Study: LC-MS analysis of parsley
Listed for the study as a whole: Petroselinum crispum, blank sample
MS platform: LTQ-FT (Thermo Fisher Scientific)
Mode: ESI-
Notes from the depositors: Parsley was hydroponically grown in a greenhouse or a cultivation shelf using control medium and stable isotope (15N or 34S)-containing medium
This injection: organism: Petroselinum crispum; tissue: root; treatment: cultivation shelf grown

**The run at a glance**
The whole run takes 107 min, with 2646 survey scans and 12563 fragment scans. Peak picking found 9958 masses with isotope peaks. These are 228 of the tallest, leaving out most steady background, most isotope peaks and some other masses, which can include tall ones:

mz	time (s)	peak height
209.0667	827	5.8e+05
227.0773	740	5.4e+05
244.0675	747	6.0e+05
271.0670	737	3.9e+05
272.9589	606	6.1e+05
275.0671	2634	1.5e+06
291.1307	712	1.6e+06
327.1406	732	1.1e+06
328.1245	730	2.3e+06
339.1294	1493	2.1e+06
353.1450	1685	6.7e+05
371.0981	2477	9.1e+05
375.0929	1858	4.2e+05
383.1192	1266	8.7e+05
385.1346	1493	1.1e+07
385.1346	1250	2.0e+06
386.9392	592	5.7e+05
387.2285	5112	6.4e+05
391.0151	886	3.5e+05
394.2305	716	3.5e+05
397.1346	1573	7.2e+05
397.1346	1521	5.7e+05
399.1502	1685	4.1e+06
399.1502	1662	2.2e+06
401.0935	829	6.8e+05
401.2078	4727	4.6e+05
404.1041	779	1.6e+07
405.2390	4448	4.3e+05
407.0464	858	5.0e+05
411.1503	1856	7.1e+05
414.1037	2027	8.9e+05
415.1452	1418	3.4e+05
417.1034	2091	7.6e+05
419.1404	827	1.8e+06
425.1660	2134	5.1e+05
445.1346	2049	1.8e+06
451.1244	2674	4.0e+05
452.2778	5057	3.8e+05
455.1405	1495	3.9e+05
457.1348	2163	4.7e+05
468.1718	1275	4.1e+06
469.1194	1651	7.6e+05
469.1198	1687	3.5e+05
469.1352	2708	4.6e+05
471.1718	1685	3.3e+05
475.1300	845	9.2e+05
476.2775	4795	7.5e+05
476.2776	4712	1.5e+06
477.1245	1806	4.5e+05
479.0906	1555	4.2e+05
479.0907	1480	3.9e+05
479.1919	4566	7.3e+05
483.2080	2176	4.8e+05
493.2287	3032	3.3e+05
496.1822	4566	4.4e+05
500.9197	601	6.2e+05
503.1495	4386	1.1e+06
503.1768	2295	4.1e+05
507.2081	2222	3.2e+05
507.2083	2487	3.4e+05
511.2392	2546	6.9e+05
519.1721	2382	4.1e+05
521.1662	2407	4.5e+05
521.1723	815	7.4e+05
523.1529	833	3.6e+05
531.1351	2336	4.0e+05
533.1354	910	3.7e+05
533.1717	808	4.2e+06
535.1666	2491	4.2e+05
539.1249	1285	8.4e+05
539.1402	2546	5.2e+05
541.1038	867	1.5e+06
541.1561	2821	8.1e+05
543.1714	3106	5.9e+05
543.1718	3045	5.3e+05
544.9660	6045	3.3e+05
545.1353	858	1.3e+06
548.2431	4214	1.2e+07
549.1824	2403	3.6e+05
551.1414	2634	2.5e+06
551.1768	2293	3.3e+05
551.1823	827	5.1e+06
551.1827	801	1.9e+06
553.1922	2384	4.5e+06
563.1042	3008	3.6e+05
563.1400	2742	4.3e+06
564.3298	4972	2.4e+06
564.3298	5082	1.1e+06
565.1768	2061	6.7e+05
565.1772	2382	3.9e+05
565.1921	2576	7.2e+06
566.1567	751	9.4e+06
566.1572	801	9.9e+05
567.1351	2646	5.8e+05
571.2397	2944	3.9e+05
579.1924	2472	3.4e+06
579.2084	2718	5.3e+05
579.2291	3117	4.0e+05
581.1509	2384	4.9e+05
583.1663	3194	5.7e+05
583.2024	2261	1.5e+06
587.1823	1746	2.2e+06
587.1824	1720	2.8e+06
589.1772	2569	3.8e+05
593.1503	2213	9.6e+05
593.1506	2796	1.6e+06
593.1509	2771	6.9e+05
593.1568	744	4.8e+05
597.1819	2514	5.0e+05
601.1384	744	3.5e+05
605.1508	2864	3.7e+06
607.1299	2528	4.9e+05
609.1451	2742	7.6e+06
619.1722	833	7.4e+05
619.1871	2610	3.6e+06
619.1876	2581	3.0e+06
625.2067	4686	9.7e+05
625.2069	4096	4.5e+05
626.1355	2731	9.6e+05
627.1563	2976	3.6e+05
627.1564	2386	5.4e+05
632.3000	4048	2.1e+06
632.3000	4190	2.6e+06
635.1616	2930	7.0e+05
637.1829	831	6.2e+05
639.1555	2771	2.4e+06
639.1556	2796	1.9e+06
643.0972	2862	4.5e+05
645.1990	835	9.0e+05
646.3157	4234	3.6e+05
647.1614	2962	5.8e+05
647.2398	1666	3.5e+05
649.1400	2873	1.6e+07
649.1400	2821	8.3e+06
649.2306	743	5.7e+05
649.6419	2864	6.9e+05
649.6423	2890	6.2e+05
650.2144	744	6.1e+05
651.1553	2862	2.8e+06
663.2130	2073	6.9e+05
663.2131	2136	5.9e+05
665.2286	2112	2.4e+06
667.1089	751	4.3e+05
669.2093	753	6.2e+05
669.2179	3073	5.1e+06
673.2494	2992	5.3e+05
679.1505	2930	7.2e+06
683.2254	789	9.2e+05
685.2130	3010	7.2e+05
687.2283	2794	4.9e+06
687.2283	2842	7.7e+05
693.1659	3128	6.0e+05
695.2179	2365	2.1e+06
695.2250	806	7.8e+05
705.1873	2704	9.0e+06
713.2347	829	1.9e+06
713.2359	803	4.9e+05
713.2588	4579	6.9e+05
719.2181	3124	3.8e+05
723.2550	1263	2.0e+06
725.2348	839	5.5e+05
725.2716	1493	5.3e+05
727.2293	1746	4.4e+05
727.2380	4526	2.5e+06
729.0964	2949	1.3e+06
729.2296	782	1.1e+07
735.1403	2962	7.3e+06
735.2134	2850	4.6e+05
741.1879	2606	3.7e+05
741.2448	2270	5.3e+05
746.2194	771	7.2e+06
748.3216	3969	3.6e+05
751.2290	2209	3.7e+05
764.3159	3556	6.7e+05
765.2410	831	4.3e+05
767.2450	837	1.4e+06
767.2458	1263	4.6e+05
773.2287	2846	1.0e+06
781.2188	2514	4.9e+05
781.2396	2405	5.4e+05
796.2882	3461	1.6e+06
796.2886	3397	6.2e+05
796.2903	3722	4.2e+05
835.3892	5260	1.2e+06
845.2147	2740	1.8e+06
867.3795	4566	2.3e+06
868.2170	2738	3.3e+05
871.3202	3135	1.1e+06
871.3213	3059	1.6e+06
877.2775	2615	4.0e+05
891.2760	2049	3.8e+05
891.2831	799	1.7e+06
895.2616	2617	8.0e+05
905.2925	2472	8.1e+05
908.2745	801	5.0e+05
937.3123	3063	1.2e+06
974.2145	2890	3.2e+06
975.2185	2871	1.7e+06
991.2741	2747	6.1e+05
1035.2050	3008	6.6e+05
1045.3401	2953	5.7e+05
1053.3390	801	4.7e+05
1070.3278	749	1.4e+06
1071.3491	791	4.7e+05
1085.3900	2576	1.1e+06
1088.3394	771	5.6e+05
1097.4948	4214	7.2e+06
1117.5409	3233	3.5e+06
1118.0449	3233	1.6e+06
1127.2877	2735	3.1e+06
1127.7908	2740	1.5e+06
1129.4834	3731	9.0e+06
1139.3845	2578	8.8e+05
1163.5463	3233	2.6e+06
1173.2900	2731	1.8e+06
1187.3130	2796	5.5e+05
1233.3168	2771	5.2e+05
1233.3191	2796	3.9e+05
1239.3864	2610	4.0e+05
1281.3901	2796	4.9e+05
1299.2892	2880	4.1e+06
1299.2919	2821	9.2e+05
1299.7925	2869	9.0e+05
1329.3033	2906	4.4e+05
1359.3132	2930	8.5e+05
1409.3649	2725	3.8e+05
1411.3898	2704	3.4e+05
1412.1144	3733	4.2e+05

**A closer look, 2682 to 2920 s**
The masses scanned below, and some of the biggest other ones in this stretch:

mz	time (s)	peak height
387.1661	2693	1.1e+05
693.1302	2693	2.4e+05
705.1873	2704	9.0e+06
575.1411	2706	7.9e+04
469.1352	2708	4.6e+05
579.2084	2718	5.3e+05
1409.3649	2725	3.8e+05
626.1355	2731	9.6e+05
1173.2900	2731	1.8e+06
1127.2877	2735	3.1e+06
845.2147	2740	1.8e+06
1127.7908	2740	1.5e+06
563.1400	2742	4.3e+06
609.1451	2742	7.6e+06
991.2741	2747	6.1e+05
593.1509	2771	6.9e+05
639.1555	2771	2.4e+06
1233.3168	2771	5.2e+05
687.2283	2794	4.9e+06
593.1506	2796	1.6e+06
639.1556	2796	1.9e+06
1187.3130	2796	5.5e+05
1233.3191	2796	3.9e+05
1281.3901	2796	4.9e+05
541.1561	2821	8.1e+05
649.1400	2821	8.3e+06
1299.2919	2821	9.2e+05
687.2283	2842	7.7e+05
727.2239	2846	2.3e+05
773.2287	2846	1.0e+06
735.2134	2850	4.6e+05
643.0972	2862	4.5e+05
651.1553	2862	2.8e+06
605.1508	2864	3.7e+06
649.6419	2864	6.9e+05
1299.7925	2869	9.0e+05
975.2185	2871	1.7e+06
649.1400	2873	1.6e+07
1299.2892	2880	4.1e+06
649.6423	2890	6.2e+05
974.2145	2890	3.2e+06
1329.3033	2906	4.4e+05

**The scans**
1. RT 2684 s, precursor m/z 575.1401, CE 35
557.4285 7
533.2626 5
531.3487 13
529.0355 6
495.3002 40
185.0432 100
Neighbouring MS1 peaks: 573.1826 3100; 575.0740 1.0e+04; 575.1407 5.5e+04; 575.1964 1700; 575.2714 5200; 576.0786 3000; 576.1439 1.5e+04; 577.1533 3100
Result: Ion formula probably C27H27O14-. Much of the strong signal is not assigned to this ion.

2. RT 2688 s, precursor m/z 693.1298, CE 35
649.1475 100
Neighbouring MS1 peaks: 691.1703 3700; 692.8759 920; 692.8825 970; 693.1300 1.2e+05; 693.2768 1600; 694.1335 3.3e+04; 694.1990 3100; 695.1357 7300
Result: Ion formula probably C30H29O19-.

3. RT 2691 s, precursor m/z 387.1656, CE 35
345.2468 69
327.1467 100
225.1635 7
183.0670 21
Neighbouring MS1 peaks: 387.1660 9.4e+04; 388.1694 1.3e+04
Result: Ion formula probably C18H27O9-.

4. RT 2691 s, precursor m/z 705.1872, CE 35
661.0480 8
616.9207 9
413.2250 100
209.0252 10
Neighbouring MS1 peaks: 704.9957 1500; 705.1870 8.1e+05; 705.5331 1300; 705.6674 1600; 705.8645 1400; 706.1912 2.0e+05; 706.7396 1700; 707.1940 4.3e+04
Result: Ion formula probably C29H37O20-. Another ion of the same compound would help confirm this. Much of the strong signal is not assigned to this ion.

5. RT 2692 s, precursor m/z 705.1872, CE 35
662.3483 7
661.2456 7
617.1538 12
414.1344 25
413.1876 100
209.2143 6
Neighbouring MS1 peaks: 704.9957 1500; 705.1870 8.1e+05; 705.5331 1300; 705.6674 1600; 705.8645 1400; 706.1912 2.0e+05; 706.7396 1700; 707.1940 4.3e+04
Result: Ion formula probably C29H37O20-. Another ion of the same compound would help confirm this.

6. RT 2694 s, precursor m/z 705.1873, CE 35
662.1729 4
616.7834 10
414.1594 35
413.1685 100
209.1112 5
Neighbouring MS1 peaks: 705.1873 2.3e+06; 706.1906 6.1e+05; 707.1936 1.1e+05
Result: Ion formula probably C29H37O20-. Another ion of the same compound would help confirm this.

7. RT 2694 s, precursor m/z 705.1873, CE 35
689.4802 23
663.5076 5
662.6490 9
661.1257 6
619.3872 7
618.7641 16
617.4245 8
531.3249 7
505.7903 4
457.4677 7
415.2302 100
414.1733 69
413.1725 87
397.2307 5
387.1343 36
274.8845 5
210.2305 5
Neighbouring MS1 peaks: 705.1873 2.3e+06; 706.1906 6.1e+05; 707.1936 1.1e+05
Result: Ion formula probably C29H37O20-. Another ion of the same compound would help confirm this.

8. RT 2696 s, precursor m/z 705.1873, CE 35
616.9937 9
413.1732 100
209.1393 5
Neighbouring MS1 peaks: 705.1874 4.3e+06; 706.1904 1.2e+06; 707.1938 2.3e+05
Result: Ion formula probably C29H37O20-. Another ion of the same compound would help confirm this.

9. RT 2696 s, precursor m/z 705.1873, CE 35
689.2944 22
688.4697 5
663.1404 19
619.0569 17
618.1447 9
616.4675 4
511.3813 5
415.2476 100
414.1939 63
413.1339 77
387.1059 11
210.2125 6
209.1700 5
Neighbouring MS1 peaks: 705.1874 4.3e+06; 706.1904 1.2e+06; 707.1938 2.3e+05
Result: Ion formula probably C29H37O20-. Another ion of the same compound would help confirm this.

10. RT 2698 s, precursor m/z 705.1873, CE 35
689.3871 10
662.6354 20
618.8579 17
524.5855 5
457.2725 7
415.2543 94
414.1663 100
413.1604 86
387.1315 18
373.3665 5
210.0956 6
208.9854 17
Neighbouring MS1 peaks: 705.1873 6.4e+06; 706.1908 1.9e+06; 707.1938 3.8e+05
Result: Ion formula probably C29H37O20-. Another ion of the same compound would help confirm this.

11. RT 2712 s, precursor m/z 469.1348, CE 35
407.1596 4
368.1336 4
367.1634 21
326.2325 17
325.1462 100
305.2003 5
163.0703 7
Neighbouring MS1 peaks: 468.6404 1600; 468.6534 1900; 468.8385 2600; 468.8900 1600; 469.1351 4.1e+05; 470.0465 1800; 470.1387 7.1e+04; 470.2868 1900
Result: Ion formula C21H25O12-; adduct and structure open. This scan alone may not settle the call.

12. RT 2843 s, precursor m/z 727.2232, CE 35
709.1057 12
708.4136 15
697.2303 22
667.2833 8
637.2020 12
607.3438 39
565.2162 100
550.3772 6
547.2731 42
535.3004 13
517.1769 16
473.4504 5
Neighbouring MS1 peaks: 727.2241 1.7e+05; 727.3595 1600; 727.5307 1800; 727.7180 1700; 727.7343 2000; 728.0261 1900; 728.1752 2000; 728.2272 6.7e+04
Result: Ion formula probably C36H39O16-.

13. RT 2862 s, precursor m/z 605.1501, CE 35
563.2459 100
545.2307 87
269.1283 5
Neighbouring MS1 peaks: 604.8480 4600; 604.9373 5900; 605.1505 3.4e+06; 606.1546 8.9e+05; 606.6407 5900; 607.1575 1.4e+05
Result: Ion formula C28H29O15-; adduct and structure open. This scan alone may not settle the call. Much of the strong signal is not assigned to this ion.

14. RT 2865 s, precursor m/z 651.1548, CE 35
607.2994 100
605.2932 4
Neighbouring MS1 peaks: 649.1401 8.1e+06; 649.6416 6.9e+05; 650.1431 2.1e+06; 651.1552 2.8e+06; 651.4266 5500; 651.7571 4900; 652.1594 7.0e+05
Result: Ion formula C29H31O17-; adduct and structure open. Another ion of the same compound would help confirm this. Much of the strong signal is not assigned to this ion.

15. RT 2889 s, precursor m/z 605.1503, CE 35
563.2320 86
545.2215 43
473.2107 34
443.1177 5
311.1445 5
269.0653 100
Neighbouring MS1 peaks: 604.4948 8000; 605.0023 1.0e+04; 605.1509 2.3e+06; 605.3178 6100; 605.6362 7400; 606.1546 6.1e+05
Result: Ion formula probably C28H29O15-. This scan alone may not settle the call. Much of the strong signal is not assigned to this ion.

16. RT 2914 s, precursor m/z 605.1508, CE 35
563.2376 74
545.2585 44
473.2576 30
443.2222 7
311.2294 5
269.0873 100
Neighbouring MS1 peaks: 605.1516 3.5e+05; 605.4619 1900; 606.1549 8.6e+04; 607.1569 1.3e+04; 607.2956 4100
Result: Ion formula C28H29O15-; adduct and structure open. This scan alone may not settle the call. Much of the strong signal is not assigned to this ion.

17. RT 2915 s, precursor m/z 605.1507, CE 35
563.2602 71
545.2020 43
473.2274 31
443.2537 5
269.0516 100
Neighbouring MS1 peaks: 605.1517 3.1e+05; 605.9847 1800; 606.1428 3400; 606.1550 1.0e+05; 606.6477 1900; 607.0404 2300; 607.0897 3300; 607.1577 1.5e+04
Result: Ion formula C28H29O15-; adduct and structure open. This scan alone may not settle the call. Much of the strong signal is not assigned to this ion.

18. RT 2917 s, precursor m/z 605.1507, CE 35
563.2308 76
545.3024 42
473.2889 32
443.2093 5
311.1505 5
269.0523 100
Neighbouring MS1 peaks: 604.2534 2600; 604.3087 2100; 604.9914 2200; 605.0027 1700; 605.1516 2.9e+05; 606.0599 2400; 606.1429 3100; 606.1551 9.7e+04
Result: Ion formula C28H29O15-; adduct and structure open. This scan alone may not settle the call. Much of the strong signal is not assigned to this ion.

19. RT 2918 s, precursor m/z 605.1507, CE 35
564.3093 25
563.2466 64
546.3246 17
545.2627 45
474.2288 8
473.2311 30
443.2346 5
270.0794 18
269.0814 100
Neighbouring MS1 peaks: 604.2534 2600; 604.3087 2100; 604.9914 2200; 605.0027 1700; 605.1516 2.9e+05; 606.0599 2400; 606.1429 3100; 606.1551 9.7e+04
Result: Ion formula C28H29O15-; adduct and structure open. This scan alone may not settle the call. Much of the strong signal is not assigned to this ion.

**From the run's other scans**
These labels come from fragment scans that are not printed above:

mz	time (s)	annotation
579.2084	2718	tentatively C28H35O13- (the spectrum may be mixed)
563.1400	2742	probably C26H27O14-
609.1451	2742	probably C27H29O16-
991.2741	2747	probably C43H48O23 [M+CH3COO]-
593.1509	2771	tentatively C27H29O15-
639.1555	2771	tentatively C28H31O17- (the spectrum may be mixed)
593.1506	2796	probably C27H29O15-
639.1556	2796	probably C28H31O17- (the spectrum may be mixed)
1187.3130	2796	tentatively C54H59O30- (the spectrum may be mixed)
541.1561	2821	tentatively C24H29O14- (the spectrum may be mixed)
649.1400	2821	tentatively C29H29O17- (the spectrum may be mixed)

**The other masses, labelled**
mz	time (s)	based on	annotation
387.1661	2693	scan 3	tentatively C18H27O9-
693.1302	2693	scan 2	tentatively C30H29O19-
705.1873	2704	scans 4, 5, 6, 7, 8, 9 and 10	tentatively C29H37O20- (the spectrum may be mixed)
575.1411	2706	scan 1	tentatively C27H27O14- (the spectrum may be mixed)
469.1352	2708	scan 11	probably C21H25O12-
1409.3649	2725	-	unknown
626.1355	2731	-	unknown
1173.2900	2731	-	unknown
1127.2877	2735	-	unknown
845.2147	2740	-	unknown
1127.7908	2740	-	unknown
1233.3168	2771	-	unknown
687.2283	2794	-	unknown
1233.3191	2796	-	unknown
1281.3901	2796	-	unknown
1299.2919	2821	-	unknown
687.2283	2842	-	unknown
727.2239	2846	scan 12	tentatively C36H39O16-
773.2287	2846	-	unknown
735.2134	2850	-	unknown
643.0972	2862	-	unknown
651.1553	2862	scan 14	probably C29H31O17- (the spectrum may be mixed)
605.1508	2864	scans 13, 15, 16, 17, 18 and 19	probably C28H29O15- (the spectrum may be mixed)
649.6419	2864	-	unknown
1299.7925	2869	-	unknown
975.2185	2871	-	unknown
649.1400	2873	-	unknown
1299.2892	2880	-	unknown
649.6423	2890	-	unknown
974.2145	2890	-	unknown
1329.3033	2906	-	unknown